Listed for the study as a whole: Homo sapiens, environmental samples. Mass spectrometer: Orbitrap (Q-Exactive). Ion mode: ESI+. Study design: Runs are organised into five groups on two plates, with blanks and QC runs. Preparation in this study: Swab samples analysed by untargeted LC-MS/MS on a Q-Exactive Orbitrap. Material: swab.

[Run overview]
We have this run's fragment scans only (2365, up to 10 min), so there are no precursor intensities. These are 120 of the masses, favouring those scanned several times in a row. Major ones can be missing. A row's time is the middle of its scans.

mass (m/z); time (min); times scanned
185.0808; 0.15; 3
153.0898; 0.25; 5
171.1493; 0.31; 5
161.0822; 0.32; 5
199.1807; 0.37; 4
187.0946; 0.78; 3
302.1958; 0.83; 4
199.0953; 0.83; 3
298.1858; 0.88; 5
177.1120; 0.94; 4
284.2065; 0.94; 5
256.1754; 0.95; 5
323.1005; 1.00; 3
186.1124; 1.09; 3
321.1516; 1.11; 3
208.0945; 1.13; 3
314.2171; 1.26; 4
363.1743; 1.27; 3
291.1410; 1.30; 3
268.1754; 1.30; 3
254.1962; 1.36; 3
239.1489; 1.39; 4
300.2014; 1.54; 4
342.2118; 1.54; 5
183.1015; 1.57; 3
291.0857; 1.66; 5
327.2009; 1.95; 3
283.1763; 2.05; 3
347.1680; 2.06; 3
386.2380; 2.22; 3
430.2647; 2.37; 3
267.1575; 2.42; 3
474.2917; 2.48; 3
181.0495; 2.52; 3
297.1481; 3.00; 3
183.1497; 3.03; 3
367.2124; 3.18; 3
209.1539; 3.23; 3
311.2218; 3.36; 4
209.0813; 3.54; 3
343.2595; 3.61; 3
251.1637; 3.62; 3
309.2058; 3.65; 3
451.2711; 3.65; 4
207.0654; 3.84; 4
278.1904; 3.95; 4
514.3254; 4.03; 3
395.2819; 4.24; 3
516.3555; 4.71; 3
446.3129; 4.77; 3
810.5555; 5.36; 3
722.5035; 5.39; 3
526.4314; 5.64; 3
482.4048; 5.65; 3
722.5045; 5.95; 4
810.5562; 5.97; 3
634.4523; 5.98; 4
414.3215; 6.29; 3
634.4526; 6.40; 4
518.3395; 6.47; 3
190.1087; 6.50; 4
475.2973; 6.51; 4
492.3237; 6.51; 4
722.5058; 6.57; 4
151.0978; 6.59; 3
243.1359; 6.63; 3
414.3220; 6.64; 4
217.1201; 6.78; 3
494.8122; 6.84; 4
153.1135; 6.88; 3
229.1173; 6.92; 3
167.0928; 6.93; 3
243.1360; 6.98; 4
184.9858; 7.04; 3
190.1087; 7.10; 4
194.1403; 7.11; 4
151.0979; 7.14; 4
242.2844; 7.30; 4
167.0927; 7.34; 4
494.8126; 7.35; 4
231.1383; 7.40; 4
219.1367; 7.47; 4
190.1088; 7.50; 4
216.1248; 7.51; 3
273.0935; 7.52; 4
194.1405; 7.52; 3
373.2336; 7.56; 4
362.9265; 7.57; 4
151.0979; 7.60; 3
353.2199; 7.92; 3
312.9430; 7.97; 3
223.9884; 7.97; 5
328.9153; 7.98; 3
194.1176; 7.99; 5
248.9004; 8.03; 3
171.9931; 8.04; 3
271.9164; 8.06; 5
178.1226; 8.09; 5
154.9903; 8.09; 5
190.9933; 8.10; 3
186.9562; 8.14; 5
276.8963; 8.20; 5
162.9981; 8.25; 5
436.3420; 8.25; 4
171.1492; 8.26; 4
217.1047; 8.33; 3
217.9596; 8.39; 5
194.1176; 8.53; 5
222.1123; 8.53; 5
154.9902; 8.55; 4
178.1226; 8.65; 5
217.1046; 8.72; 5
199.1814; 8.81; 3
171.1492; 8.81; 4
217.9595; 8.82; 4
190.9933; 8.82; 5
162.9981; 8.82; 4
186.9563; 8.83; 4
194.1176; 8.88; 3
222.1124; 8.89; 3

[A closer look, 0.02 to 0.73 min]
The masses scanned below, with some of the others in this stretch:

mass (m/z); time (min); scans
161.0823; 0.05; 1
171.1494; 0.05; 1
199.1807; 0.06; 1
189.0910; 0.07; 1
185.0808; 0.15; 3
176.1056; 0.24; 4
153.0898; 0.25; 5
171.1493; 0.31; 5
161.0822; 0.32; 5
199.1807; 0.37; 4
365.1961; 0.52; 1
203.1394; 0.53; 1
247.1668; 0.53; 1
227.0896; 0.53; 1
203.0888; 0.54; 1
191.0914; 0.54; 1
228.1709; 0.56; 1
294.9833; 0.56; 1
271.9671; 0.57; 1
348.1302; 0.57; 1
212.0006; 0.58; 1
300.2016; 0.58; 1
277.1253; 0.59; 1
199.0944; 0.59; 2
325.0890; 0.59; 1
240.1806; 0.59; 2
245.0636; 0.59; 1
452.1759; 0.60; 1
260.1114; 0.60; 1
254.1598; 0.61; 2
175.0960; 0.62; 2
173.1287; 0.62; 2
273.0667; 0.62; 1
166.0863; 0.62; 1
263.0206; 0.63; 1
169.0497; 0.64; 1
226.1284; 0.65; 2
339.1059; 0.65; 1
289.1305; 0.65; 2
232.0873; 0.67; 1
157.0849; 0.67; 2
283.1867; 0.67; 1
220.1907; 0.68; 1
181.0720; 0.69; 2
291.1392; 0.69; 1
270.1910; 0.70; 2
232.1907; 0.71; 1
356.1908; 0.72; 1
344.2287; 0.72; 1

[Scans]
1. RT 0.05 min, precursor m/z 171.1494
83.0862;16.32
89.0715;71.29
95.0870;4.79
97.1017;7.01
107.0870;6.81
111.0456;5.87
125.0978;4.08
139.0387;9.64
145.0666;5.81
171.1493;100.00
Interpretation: Likely formula C9H18N2O ([M+H]+, ion C9H19N2O+). (p = 0.89).
Possible structures for C9H18N2O [M+H]+ (probability):
- 3-Cyclohexyl-1,1-dimethylurea, CN(C)C(=O)NC1CCCCC1 0.25
- 1-Cyclohexyl-3-ethylurea, CCNC(=O)NC1CCCCC1 0.05
- none of these 0.70
Peaks:
- 171.1493 precursor
- 97.1017 C7H13+
- 89.0715 C3H9N2O+
- 83.0862 C6H11+

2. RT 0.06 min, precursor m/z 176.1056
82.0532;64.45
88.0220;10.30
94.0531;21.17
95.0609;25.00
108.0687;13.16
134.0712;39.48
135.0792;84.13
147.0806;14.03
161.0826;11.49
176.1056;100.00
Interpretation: Small ions: 161.0826 C8H9N4+, 134.0712 C7H8N3+.

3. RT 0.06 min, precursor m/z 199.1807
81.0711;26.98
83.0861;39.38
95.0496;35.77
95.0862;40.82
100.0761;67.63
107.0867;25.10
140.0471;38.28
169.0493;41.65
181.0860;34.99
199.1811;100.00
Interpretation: Ion formula probably C11H23N2O+. This ion alone may not settle the call.

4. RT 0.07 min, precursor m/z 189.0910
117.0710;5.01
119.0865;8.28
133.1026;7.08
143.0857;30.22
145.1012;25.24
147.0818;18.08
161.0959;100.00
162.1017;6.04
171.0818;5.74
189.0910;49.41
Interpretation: Ion formula probably C12H13O2+. This spectrum alone may not be enough to confirm it. (p = 0.84).
Peaks:
- 189.0910 precursor
- 161.0959 C11H13O+
- 145.1012 C11H13+
- 143.0857 C11H11+
- 119.0865 C9H11+
- 117.0710 C9H9+

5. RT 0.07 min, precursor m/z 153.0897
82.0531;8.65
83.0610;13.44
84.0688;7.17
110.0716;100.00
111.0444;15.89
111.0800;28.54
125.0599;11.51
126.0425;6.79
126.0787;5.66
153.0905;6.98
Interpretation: Likely formula C9H12O2 ([M+H]+, ion C9H13O2+).

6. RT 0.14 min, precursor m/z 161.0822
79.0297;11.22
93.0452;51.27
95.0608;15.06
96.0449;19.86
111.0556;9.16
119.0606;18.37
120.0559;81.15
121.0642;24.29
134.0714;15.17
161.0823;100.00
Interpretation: The ion is C8H9N4+. (p = 0.97).
Peaks:
- 161.0823 precursor
- 134.0714 C7H8N3+
- 121.0642 C6H7N3+•
- 120.0559 C6H6N3+
- 119.0606 C7H7N2+
- 95.0608 C5H7N2+
- 93.0452 C5H5N2+
- 79.0297 C4H3N2+

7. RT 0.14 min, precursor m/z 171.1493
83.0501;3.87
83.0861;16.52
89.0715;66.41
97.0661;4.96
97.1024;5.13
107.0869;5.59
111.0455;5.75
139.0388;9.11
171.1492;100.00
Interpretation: Likely formula C9H18N2O ([M+H]+, ion C9H19N2O+). (p = 0.91).
Possible structures for C9H18N2O [M+H]+ (probability):
- 3-Cyclohexyl-1,1-dimethylurea, CN(C)C(=O)NC1CCCCC1 0.25
- 1-Cyclohexyl-3-ethylurea, CCNC(=O)NC1CCCCC1 0.05
- none of these 0.70
Peaks:
- 171.1492 precursor
- 89.0715 C3H9N2O+
- 83.0861 C6H11+
- 83.0501 C5H7O+

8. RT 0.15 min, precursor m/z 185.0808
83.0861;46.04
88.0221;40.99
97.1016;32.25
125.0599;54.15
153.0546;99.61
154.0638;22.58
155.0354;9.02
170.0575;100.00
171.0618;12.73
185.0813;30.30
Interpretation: Likely formula C9H12O4 ([M+H]+, ion C9H13O4+). (p = 0.98). Likely class: Phenols.
Peaks:
- 185.0813 precursor
- 170.0575 C8H10O4+•
- 153.0546 C8H9O3+
- 125.0599 C7H9O2+
- 97.1016 C7H13+
- 83.0861 C6H11+

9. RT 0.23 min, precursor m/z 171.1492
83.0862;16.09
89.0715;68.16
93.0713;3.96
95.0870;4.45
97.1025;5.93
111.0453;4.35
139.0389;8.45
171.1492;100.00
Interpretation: Likely formula C9H18N2O ([M+H]+, ion C9H19N2O+). (p = 0.91).
Possible structures for C9H18N2O [M+H]+ (probability):
- 3-Cyclohexyl-1,1-dimethylurea, CN(C)C(=O)NC1CCCCC1 0.25
- 1-Cyclohexyl-3-ethylurea, CCNC(=O)NC1CCCCC1 0.05
- none of these 0.70
Peaks:
- 171.1492 precursor
- 89.0715 C3H9N2O+
- 83.0862 C6H11+

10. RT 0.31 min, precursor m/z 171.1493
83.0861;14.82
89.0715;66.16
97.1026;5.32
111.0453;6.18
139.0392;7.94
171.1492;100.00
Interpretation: Likely formula C9H18N2O ([M+H]+, ion C9H19N2O+). (p = 0.91).
Possible structures for C9H18N2O [M+H]+ (probability):
- 3-Cyclohexyl-1,1-dimethylurea, CN(C)C(=O)NC1CCCCC1 0.25
- 1-Cyclohexyl-3-ethylurea, CCNC(=O)NC1CCCCC1 0.05
- none of these 0.70
Peaks:
- 171.1492 precursor
- 89.0715 C3H9N2O+
- 83.0861 C6H11+

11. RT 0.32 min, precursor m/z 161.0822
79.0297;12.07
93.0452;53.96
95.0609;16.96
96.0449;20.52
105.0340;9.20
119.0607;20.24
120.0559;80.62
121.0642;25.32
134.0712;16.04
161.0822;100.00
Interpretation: The ion is C8H9N4+. (p = 0.97).
Peaks:
- 161.0822 precursor
- 134.0712 C7H8N3+
- 121.0642 C6H7N3+•
- 120.0559 C6H6N3+
- 119.0607 C7H7N2+
- 95.0609 C5H7N2+
- 93.0452 C5H5N2+
- 79.0297 C4H3N2+

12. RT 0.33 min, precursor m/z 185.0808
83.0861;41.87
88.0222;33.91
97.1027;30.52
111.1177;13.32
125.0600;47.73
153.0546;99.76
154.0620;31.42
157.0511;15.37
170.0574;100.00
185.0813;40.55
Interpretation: Likely formula C9H12O4 ([M+H]+, ion C9H13O4+). (p = 0.98). Likely class: Phenols.
Peaks:
- 185.0813 precursor
- 170.0574 C8H10O4+•
- 154.0620 C8H10O3+•
- 153.0546 C8H9O3+
- 125.0600 C7H9O2+
- 83.0861 C6H11+

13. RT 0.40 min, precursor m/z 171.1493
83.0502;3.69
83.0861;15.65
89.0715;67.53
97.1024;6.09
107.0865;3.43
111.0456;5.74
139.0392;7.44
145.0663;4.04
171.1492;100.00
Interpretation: Likely formula C9H18N2O ([M+H]+, ion C9H19N2O+). (p = 0.91).
Possible structures for C9H18N2O [M+H]+ (probability):
- 3-Cyclohexyl-1,1-dimethylurea, CN(C)C(=O)NC1CCCCC1 0.25
- 1-Cyclohexyl-3-ethylurea, CCNC(=O)NC1CCCCC1 0.05
- none of these 0.70
Peaks:
- 171.1492 precursor
- 107.0865 C8H11+
- 89.0715 C3H9N2O+
- 83.0861 C6H11+
- 83.0502 C5H7O+

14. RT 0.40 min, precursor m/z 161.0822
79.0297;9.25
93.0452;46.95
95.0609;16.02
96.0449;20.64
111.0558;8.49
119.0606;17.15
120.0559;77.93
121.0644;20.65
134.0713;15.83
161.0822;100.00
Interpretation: The ion is C8H9N4+. (p = 0.97).
Peaks:
- 161.0822 precursor
- 134.0713 C7H8N3+
- 121.0644 C6H7N3+•
- 120.0559 C6H6N3+
- 119.0606 C7H7N2+
- 95.0609 C5H7N2+
- 93.0452 C5H5N2+
- 79.0297 C4H3N2+

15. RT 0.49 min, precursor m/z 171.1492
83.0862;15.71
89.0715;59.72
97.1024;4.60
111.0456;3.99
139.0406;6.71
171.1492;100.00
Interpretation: Likely formula C9H18N2O ([M+H]+, ion C9H19N2O+). (p = 0.91).
Possible structures for C9H18N2O [M+H]+ (probability):
- 3-Cyclohexyl-1,1-dimethylurea, CN(C)C(=O)NC1CCCCC1 0.25
- 1-Cyclohexyl-3-ethylurea, CCNC(=O)NC1CCCCC1 0.05
- none of these 0.70
Peaks:
- 171.1492 precursor
- 89.0715 C3H9N2O+
- 83.0862 C6H11+

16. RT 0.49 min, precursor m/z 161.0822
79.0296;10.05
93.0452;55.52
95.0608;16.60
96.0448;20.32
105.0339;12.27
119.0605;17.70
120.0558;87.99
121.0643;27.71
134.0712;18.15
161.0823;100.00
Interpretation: The ion is C8H9N4+. (p = 0.97).
Peaks:
- 161.0823 precursor
- 134.0712 C7H8N3+
- 121.0643 C6H7N3+•
- 120.0558 C6H6N3+
- 119.0605 C7H7N2+
- 95.0608 C5H7N2+
- 93.0452 C5H5N2+
- 79.0296 C4H3N2+

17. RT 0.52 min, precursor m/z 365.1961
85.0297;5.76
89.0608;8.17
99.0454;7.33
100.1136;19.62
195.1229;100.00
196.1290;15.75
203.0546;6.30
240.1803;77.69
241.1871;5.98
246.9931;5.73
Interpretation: Ion formula probably C20H29O6+. This spectrum alone may not be enough to confirm it.

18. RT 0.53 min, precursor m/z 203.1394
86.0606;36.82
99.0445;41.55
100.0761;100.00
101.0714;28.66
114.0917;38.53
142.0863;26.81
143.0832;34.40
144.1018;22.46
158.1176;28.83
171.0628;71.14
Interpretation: Ion formula probably C9H19N2O3+. (p = 0.82).
Peaks:
- 158.1176 C8H16NO2+
- 144.1018 C7H14NO2+
- 142.0863 C7H12NO2+
- 114.0917 C6H12NO+
- 101.0714 C4H9N2O+
- 100.0761 C5H10NO+
- 99.0445 C5H7O2+
- 86.0606 C4H8NO+

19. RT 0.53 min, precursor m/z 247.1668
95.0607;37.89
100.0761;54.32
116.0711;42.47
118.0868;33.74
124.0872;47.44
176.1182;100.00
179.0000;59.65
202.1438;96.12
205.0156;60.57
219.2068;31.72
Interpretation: Small ions: 124.0872 C6H10N3+, 118.0868 C5H12NO2+, 116.0711 C5H10NO2+, 100.0761 C5H10NO+.

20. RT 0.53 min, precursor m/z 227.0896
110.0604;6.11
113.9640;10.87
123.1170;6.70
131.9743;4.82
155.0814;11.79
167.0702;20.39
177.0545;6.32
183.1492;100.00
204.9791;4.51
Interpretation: Small ions: 123.1170 C9H15+, 110.0604 C6H8NO+.

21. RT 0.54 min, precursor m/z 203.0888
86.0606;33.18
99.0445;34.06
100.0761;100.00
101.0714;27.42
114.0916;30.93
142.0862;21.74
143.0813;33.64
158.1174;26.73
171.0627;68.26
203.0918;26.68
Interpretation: Ion formula probably C7H16NaO5+. This spectrum alone may not be enough to confirm it. Some main peaks are unassigned, so the spectrum may be mixed.

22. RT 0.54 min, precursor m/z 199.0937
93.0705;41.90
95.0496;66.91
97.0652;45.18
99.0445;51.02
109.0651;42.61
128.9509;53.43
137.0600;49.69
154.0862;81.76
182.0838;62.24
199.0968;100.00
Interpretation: The ion is C10H15O4+.

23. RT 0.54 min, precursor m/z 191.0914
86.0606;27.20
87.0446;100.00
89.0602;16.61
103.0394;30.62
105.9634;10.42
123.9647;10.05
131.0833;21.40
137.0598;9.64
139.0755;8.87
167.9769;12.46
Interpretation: Likely formula C8H14O5 ([M+H]+, ion C8H15O5+). (p = 0.78).
Peaks:
- 137.0598 C8H9O2+
- 103.0394 C4H7O3+
- 89.0602 C4H9O2+
- 87.0446 C4H7O2+

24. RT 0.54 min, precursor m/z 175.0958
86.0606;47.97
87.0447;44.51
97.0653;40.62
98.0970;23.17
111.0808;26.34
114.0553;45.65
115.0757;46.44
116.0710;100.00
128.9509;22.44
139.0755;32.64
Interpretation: Likely formula C8H14O4 ([M+H]+, ion C8H15O4+). Some main peaks are unassigned, so the spectrum may be mixed.

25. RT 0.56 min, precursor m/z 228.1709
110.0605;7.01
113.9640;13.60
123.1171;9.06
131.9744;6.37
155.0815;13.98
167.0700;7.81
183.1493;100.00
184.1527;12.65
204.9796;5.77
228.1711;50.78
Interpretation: Ion formula probably C11H22N3O2+. This ion alone may not settle the call. (p = 0.58).
Peaks:
- 228.1711 precursor
- 183.1493 C10H19N2O+
- 155.0815 C7H11N2O2+
- 123.1171 C9H15+
- 110.0605 C6H8NO+

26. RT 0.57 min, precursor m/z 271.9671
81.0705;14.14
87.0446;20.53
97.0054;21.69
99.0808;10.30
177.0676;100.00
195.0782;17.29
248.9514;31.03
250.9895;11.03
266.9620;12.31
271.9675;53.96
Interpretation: No confident match or formula.

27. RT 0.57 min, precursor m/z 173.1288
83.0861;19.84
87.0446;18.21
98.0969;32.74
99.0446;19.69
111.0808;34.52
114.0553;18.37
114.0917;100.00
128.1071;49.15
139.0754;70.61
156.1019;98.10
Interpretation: Ion formula probably C8H17N2O2+. (p = 0.82).
Peaks:
- 156.1019 C8H14NO2+
- 128.1071 C7H14NO+
- 114.0917 C6H12NO+
- 114.0553 C5H8NO2+
- 111.0808 C7H11O+
- 99.0446 C5H7O2+
- 98.0969 C6H12N+
- 87.0446 C4H7O2+
- 83.0861 C6H11+

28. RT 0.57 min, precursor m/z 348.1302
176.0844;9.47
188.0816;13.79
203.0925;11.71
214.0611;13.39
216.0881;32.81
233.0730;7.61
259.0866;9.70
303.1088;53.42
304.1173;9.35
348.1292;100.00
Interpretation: Likely Kinetin Riboside, OCC1OC(n2cnc3c(NCc4ccco4)ncnc32)C(O)C1O or a close isomer (C15H17N5O5, [M+H]+). (p = 0.90).
Possible structures for C15H17N5O5 [M+H]+ (probability):
- Kinetin Riboside, OCC1OC(n2cnc3c(NCc4ccco4)ncnc32)C(O)C1O 0.47
- CC#Cc1nc(N)c2c(C(N)=O)cn(C3OC(CO)C(O)C3O)c2n1 0.06
- none of these 0.47
Peaks:
- 348.1292 precursor
- 304.1173 C14H16N4O4+•
- 303.1088 C14H15N4O4+
- 259.0866 C15H9N5+•
- 216.0881 C10H10N5O+
- 214.0611 C11H8N3O2+
- 188.0816 C10H10N3O+
- 176.0844 C11H12O2+•

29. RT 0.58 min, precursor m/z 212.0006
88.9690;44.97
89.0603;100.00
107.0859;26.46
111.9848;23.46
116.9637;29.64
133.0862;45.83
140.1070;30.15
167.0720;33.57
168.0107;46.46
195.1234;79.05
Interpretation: Probably not a sample metabolite as such: iron adduct ion, FeC7H10NO3+. This scan alone may not settle the call. (p = 0.91)

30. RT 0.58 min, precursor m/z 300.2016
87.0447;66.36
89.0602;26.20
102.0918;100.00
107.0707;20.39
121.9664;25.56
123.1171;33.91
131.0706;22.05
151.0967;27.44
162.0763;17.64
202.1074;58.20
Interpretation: The ion is C12H30NO7+. (p = 0.95). Likely class: Organooxygen compounds. This scan alone may not settle the call.
Peaks:
- 202.1074 C9H16NO4+
- 162.0763 C6H12NO4+
- 151.0967 C6H15O4+
- 131.0706 C6H11O3+
- 123.1171 C9H15+
- 107.0707 C4H11O3+
- 89.0602 C4H9O2+
- 87.0447 C4H7O2+

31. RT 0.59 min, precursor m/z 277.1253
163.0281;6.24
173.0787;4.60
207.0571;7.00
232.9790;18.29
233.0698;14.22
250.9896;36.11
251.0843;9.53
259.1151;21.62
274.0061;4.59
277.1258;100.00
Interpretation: Probably not a sample metabolite as such: calcium adduct ion, CaC10H25N2O2S+. (p = 0.53)

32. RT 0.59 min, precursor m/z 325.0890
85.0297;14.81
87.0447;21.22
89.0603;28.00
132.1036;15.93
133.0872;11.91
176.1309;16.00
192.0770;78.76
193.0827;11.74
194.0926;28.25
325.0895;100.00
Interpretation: Ion formula probably C13H18NaO8+. This scan alone may not settle the call.

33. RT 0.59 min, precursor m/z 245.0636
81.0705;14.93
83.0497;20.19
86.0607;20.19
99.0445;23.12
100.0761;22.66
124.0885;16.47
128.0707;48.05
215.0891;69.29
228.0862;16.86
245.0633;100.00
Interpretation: Small ions: 99.0445 C5H7O2+, 86.0607 C4H8NO+, 83.0497 C5H7O+, 81.0705 C6H9+.

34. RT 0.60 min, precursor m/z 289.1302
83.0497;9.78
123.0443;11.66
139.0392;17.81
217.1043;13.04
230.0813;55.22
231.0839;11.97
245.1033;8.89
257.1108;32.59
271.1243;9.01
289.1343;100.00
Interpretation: Small ions: 139.0392 C7H7O3+, 123.0443 C7H7O2+, 83.0497 C5H7O+.

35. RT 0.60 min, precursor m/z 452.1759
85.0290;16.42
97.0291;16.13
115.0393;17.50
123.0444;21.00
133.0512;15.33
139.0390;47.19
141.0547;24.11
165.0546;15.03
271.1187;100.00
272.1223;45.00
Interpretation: Likely formula C18H26O12 ([M+NH4]+, ion C18H30NO12+). This scan alone may not settle the call. (p = 0.80).
Peaks:
- 271.1187 C13H19O6+
- 165.0546 C9H9O3+
- 141.0547 C7H9O3+
- 139.0390 C7H7O3+
- 123.0444 C7H7O2+
- 115.0393 C5H7O3+
- 97.0291 C5H5O2+
- 85.0290 C4H5O2+

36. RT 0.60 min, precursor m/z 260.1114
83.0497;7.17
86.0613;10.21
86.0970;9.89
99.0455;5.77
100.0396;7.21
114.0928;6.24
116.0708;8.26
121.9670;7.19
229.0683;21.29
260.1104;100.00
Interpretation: Small ions: 116.0708 C5H10NO2+, 100.0396 C4H6NO2+, 86.0970 C5H12N+, 83.0497 C5H7O+. Possible markers: 86.0970 (leucine or isoleucine immonium).

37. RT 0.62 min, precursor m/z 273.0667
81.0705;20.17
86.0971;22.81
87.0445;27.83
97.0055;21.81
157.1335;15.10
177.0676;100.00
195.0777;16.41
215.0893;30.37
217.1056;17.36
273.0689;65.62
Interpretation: Small ions: 86.0971 C5H12N+, 81.0705 C6H9+. Possible markers: 86.0971 (leucine or isoleucine immonium).

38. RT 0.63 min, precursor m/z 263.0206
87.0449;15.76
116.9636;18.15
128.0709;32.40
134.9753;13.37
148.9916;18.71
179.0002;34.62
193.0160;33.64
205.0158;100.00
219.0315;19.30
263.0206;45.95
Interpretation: Neutral losses: CO2 to 219.0315, C6H10O4 to 116.9636.

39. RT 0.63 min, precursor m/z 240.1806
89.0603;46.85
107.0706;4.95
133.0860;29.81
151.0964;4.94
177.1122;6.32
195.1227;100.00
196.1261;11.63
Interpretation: Likely 3,6,9,12-Tetraoxatetradecan-1-ol, CCOCCOCCOCCOCCO (C10H22O5, [M+NH4]+). (p = 0.73). Likely class: Organooxygen compounds.
Possible structures for C10H22O5 [M+NH4]+ (probability):
- 3,6,9,12-Tetraoxatetradecan-1-ol, CCOCCOCCOCCOCCO 0.73
- none of these 0.27
Peaks:
- 195.1227 C8H19O5+
- 177.1122 C8H17O4+
- 151.0964 C6H15O4+ (*OCCOCCOCCO)
- 107.0706 C4H11O3+ (*OCCOCCO)
- 89.0603 C4H9O2+

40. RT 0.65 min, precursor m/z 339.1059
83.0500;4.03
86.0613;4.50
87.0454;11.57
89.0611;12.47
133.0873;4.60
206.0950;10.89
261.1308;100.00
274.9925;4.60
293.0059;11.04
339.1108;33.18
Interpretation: Ion formula probably C14H20NaO8+. This scan alone may not settle the call. Some main peaks are unassigned, so the spectrum may be mixed.

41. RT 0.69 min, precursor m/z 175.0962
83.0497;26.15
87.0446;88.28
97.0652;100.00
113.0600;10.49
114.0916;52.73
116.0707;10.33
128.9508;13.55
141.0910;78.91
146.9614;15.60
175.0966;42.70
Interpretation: Likely formula C8H14O4 ([M+H]+, ion C8H15O4+). (p = 0.91).
Peaks:
- 175.0966 precursor
- 113.0600 C6H9O2+
- 97.0652 C6H9O+
- 87.0446 C4H7O2+
- 83.0497 C5H7O+

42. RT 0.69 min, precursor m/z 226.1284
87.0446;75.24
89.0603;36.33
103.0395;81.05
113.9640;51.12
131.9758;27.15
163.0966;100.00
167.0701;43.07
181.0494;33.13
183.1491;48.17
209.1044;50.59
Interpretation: Likely formula C8H16O6 ([M+NH4]+, ion C8H20NO6+).

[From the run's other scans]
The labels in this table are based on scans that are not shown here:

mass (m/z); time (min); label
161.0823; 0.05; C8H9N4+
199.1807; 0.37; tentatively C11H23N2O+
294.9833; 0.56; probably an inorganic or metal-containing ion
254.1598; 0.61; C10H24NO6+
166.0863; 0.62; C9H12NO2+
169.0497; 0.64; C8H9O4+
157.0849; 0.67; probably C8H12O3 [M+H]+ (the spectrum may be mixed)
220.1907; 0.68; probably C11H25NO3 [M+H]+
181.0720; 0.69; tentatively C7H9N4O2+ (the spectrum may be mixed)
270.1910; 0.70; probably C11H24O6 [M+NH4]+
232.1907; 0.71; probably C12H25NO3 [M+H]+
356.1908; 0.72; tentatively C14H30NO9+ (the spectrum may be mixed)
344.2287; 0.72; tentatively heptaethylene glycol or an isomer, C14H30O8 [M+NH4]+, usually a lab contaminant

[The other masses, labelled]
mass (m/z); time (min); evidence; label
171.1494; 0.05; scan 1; probably C9H18N2O [M+H]+
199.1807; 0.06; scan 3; tentatively C11H23N2O+
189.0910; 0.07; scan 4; tentatively C12H13O2+
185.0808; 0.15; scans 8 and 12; probably C9H12O4 [M+H]+
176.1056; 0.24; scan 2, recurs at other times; unlabelled (perhaps background, or a peak's tail)
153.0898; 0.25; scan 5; probably C9H12O2 [M+H]+
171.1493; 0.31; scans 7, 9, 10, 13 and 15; probably C9H18N2O [M+H]+
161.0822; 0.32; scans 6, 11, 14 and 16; C8H9N4+
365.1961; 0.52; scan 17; tentatively C20H29O6+
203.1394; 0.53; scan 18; tentatively C9H19N2O3+
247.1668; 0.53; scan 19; unlabelled
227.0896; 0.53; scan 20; unlabelled
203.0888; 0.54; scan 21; tentatively C7H16NaO5+ (the spectrum may be mixed)
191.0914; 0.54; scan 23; probably C8H14O5 [M+H]+
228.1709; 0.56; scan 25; tentatively C11H22N3O2+
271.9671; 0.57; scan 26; unlabelled
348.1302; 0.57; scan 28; likely Kinetin Riboside or an isomer, C15H17N5O5 [M+H]+
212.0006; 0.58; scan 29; probably an iron adduct ion
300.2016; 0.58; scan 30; probably C12H30NO7+
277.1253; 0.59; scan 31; probably a calcium adduct ion
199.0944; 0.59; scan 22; probably C10H15O4+
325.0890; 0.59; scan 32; tentatively C13H18NaO8+
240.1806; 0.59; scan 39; likely 3,6,9,12-Tetraoxatetradecan-1-ol, C10H22O5 [M+NH4]+, usually a lab contaminant
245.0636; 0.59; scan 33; unlabelled
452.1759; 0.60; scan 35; probably C18H26O12 [M+NH4]+
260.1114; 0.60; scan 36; unlabelled
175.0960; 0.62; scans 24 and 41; probably C8H14O4 [M+H]+ (the spectrum may be mixed)
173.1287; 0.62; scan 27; tentatively C8H17N2O2+
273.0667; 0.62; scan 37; unlabelled
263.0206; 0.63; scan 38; unlabelled
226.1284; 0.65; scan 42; probably C8H16O6 [M+NH4]+
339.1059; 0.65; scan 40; tentatively C14H20NaO8+ (the spectrum may be mixed)
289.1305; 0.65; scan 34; unlabelled
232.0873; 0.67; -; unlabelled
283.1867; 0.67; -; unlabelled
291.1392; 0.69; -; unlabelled